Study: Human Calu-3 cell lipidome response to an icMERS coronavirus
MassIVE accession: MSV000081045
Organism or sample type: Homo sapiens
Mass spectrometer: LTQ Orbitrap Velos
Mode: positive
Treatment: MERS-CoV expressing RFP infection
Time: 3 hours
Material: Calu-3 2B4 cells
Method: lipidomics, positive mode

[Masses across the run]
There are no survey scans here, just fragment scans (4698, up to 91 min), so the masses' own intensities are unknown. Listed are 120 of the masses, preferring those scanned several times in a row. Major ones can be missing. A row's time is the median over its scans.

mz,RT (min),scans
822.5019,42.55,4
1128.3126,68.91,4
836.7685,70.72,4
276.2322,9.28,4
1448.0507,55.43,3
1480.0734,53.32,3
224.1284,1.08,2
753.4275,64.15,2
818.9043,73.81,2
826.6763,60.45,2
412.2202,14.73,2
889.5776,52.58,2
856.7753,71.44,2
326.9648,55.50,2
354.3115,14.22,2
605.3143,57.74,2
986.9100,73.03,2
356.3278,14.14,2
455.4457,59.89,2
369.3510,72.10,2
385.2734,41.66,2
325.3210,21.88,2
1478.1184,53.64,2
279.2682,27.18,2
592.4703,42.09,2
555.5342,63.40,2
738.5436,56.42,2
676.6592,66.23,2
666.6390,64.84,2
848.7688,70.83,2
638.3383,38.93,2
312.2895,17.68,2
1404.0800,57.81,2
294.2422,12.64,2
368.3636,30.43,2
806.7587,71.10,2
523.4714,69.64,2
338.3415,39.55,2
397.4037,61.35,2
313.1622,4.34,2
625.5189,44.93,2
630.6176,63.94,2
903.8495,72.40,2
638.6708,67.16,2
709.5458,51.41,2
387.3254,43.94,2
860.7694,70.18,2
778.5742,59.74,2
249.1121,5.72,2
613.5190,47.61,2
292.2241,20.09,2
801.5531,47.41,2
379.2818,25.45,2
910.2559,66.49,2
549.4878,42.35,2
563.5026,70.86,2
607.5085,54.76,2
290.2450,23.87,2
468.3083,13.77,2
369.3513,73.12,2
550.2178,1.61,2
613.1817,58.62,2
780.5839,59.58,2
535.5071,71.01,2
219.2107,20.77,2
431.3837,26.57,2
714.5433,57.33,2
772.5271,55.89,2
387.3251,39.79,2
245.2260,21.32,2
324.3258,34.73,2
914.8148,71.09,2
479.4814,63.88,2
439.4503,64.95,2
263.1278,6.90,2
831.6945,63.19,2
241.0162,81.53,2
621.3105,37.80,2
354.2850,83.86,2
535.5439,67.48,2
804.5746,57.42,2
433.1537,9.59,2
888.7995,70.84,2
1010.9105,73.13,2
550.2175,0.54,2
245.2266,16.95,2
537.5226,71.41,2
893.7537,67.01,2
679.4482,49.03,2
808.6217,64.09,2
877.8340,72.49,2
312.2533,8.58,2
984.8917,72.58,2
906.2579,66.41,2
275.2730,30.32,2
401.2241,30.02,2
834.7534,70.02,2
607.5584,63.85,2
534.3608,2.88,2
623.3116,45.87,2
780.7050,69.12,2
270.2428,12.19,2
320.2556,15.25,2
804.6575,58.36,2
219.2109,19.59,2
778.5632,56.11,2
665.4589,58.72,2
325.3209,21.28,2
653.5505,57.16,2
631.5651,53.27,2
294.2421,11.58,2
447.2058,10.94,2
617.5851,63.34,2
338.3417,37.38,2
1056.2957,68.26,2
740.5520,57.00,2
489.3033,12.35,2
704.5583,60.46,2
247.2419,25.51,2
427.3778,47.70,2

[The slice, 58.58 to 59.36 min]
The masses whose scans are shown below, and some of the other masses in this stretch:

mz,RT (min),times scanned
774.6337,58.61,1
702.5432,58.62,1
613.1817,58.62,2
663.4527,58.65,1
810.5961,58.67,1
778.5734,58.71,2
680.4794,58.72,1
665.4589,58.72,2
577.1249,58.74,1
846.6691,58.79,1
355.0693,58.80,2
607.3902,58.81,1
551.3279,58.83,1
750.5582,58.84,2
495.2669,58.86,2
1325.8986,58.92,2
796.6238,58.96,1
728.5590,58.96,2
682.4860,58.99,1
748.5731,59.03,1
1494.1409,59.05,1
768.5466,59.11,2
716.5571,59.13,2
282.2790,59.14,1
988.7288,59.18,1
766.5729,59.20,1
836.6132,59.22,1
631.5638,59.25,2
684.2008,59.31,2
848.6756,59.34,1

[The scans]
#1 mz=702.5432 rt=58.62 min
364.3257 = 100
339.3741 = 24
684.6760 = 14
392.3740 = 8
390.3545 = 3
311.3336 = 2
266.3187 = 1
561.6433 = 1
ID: Tentative composition C39H77NO7P+. Class: Glycerophospholipids. This scan alone may not settle the call.

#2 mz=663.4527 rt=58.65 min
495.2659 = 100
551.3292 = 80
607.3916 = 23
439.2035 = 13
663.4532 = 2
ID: [M+H]+ of C42H63O4P; probably Tris(2,4-di-tert-butylphenyl)phosphate, CC(C)(C)c1ccc(OP(=O)(Oc2ccc(C(C)(C)C)cc2C(C)(C)C)Oc2ccc(C(C)(C)C)cc2C(C)(C)C)c(C(C)(C)C)c1 or a near isomer. Class: Organic phosphoric acids and derivatives.
Chance of each structure for C42H63O4P [M+H]+: Tris(2,4-di-tert-butylphenyl)phosphate, CC(C)(C)c1ccc(OP(=O)(Oc2ccc(C(C)(C)C)cc2C(C)(C)C)Oc2ccc(C(C)(C)C)cc2C(C)(C)C)c(C(C)(C)C)c1, p=0.40 | tris(3,5-ditert-butylphenyl) phosphate, CC(C)(C)c1cc(OP(=O)(Oc2cc(C(C)(C)C)cc(C(C)(C)C)c2)Oc2cc(C(C)(C)C)cc(C(C)(C)C)c2)cc(C(C)(C)C)c1, p=0.04 | none of these, p=0.56
Annotated peaks: 439.2035 = C26H32O4P+ | 495.2659 = C30H40O4P+ | 551.3292 = C34H48O4P+ | 607.3916 = C38H56O4P+ loss of C4H8 | 663.4532 = C42H64O4P+ precursor

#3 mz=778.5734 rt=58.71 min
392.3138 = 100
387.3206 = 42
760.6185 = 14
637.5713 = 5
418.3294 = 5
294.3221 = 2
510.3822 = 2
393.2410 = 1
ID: Composition C45H81NO7P+; not identified further. This scan alone may not settle the call.

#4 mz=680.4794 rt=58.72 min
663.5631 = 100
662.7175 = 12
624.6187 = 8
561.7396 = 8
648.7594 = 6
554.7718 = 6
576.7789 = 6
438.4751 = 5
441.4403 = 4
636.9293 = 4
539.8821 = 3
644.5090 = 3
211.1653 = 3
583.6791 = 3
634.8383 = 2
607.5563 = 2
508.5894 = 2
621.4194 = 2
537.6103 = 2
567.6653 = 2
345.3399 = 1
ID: Tentative composition C42H67NO4P+. Another ion of the same compound would help confirm this. Some main peaks are unassigned, so the spectrum may be mixed.

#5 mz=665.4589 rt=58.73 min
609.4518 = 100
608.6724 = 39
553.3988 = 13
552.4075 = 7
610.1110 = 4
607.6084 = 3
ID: Tentative composition C42H64O4P+. What was isolated is the M+2 isotope of that ion.

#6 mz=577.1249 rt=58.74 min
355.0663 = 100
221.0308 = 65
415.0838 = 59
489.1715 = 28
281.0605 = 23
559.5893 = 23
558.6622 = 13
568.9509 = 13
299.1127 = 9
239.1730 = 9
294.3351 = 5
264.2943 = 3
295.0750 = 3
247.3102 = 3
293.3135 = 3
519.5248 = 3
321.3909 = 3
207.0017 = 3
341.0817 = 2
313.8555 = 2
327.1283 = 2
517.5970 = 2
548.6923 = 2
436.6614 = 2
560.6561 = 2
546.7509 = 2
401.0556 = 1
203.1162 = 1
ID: Likely siloxane background ion. This scan alone may not settle the call.

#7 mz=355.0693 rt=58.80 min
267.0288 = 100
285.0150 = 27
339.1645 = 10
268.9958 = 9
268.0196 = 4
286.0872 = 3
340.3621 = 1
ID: Likely inorganic or metal-containing ion. This scan alone may not settle the call.

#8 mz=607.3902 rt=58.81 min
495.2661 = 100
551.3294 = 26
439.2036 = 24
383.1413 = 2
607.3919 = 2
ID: C38H56O4P+; most likely C38H55O4P as [M+H]+. No structure assigned. Class: Organic phosphoric acids and derivatives.
Chance of each structure for C38H55O4P [M+H]+: CC(C)(C)c1ccc(OP(=O)(Oc2ccc(C(C)(C)C)cc2C(C)(C)C)Oc2ccc(C(C)(C)C)cc2C(C)(C)C)cc1 (in silico), p=0.16 | (2-tert-butylphenyl) bis(2,4-ditert-butylphenyl) phosphate, CC(C)(C)c1ccc(OP(=O)(Oc2ccccc2C(C)(C)C)Oc2ccc(C(C)(C)C)cc2C(C)(C)C)c(C(C)(C)C)c1, p=0.04 | none of these, p=0.80
Annotated peaks: 439.2036 = C26H32O4P+ | 495.2661 = C30H40O4P+ | 551.3294 = C34H48O4P+ loss of C4H8 | 607.3919 = C38H56O4P+ precursor

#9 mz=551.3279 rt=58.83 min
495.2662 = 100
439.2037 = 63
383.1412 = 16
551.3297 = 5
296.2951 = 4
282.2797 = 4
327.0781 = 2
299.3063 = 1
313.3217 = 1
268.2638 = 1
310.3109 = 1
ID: [M+H]+ of C34H47O4P; best candidate, uncertain: bis(2,4-ditert-butylphenyl) phenyl phosphate, CC(C)(C)c1ccc(OP(=O)(Oc2ccccc2)Oc2ccc(C(C)(C)C)cc2C(C)(C)C)c(C(C)(C)C)c1. Class: Organic phosphoric acids and derivatives.
Chance of each structure for C34H47O4P [M+H]+: bis(2,4-ditert-butylphenyl) phenyl phosphate, CC(C)(C)c1ccc(OP(=O)(Oc2ccccc2)Oc2ccc(C(C)(C)C)cc2C(C)(C)C)c(C(C)(C)C)c1, p=0.54 | none of these, p=0.46
Annotated peaks: 383.1412 = C22H24O4P+ | 439.2037 = C26H32O4P+ | 495.2662 = C30H40O4P+ loss of C4H8 | 551.3297 = C34H48O4P+ precursor

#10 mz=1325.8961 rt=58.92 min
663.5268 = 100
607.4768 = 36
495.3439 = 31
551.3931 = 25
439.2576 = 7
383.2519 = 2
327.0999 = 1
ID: Tentative composition C84H127O8P2+. Another ion of the same compound would help confirm this. Some main peaks are unassigned, so the spectrum may be mixed.

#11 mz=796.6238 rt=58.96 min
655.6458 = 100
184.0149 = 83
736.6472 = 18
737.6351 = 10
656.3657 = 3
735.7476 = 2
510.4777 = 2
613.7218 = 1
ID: Tentative composition C46H87NO7P+. This scan alone may not settle the call.

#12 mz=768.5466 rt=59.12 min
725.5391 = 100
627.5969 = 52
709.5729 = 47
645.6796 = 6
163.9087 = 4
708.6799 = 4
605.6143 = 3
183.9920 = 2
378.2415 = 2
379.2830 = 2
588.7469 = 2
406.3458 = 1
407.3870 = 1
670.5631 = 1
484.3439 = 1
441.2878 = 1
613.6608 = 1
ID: Composition C41H80NNaO8P+; not identified further. This scan alone may not settle the call.

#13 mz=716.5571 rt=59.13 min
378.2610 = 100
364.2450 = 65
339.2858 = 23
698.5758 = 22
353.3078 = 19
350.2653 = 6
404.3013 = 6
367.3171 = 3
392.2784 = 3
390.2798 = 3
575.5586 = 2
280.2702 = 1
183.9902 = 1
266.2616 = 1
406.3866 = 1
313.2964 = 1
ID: Tentative composition C40H79NO7P+.

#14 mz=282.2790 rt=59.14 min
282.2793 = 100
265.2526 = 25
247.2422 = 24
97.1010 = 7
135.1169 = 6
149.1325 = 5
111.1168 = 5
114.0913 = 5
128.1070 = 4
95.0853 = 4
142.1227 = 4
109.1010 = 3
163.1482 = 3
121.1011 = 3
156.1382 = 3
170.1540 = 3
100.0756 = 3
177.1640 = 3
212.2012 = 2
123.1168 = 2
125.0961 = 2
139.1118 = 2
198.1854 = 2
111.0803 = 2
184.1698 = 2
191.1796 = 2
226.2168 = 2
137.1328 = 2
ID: A weak lead: FA 18:1 amide, C18H35NO, [M+H]+.
Annotated peaks: 95.0853 = C7H11+ | 97.1010 = C7H13+ | 100.0756 = C5H10NO+ | 109.1010 = C8H13+ | 111.0803 = C7H11O+ | 111.1168 = C8H15+ | 114.0913 = C6H12NO+ | 121.1011 = C9H13+ | 123.1168 = C9H15+ | 125.0961 = C8H13O+ | 128.1070 = C7H14NO+ | 135.1169 = C10H15+ | 137.1328 = C10H17+ | 139.1118 = C9H15O+ | 142.1227 = C8H16NO+ | 149.1325 = C11H17+ | 156.1382 = C9H18NO+ | 170.1540 = C10H20NO+ | 184.1698 = C11H22NO+ loss of C7H14 | 198.1854 = C12H24NO+ loss of C6H12 | 212.2012 = C13H26NO+ loss of C5H10 | 226.2168 = C14H28NO+ loss of C4H8 | 247.2422 = C18H31+ loss of H2O + NH3 | 265.2526 = C18H33O+ loss of NH3 | 282.2793 = C18H36NO+ precursor

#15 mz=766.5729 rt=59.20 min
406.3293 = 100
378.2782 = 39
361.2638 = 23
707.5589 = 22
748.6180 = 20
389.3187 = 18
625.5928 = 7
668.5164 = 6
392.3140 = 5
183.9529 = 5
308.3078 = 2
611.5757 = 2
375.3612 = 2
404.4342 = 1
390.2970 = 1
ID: Tentative composition C44H81NO7P+. This scan alone may not settle the call.

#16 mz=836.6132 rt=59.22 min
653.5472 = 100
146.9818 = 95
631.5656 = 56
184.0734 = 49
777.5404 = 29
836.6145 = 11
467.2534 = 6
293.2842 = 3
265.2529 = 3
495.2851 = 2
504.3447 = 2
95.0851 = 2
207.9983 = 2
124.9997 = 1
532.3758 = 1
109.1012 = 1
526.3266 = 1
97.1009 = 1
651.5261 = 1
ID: C46H88NNaO8P+; most likely C46H88NO8P as [M+Na]+. No structure assigned. Class: Glycerophospholipids. This scan alone may not settle the call.
Annotated peaks: 146.9818 = C2H5NaO4P+ | 467.2534 = C23H41NaO6P+ | 777.5404 = C43H79NaO8P+ loss of C3H9N | 836.6145 = C46H88NNaO8P+ precursor

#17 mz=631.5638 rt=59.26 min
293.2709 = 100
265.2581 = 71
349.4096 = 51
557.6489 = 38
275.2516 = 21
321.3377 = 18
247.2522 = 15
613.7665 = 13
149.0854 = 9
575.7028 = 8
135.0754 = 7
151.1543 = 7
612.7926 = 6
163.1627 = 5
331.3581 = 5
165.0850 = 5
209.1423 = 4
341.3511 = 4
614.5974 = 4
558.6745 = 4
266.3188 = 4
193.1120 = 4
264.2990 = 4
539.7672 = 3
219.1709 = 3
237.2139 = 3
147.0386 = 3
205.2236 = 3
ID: Composition C41H75O4+; not identified further. This scan alone may not settle the call.

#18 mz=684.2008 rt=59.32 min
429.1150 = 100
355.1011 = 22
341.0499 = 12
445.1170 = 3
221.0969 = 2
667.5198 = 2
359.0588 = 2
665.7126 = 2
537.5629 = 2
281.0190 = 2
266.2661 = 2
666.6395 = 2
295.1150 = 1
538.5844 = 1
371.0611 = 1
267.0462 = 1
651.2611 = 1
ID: Likely siloxane background ion. This scan alone may not settle the call.

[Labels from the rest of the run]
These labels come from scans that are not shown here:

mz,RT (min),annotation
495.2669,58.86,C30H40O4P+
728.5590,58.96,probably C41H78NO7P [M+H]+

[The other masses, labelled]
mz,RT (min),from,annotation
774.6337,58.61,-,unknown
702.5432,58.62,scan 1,tentatively C39H77NO7P+
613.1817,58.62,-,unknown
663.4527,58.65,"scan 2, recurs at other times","likely Tris(2,4-di-tert-butylphenyl)phosphate or an isomer, C42H63O4P [M+H]+, usually a lab contaminant (perhaps background, or a peak's tail)"
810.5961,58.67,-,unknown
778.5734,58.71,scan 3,probably C45H81NO7P+
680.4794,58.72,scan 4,tentatively C42H67NO4P+ (the spectrum may be mixed)
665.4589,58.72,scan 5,perhaps an isotope peak of C42H64O4P+
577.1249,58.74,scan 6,probably a siloxane background ion
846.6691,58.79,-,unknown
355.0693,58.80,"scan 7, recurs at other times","probably an inorganic or metal-containing ion (perhaps background, or a peak's tail)"
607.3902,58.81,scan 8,probably C38H55O4P [M+H]+
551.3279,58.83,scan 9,"tentatively bis(2,4-ditert-butylphenyl) phenyl phosphate, C34H47O4P [M+H]+, usually a lab contaminant"
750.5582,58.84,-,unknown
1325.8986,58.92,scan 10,tentatively C84H127O8P2+ (the spectrum may be mixed)
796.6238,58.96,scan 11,tentatively C46H87NO7P+
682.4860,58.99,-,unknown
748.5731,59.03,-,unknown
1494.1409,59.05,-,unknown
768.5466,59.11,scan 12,probably C41H80NNaO8P+
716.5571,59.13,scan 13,tentatively C40H79NO7P+
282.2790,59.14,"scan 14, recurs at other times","tentatively FA 18:1 amide, C18H35NO [M+H]+, usually a lab contaminant (perhaps background, or a peak's tail)"
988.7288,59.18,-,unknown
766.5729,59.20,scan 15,tentatively C44H81NO7P+
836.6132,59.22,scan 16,probably C46H88NO8P [M+Na]+
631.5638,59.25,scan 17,probably C41H75O4+
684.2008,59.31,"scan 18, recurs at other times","probably a siloxane background ion (perhaps background, or a peak's tail)"
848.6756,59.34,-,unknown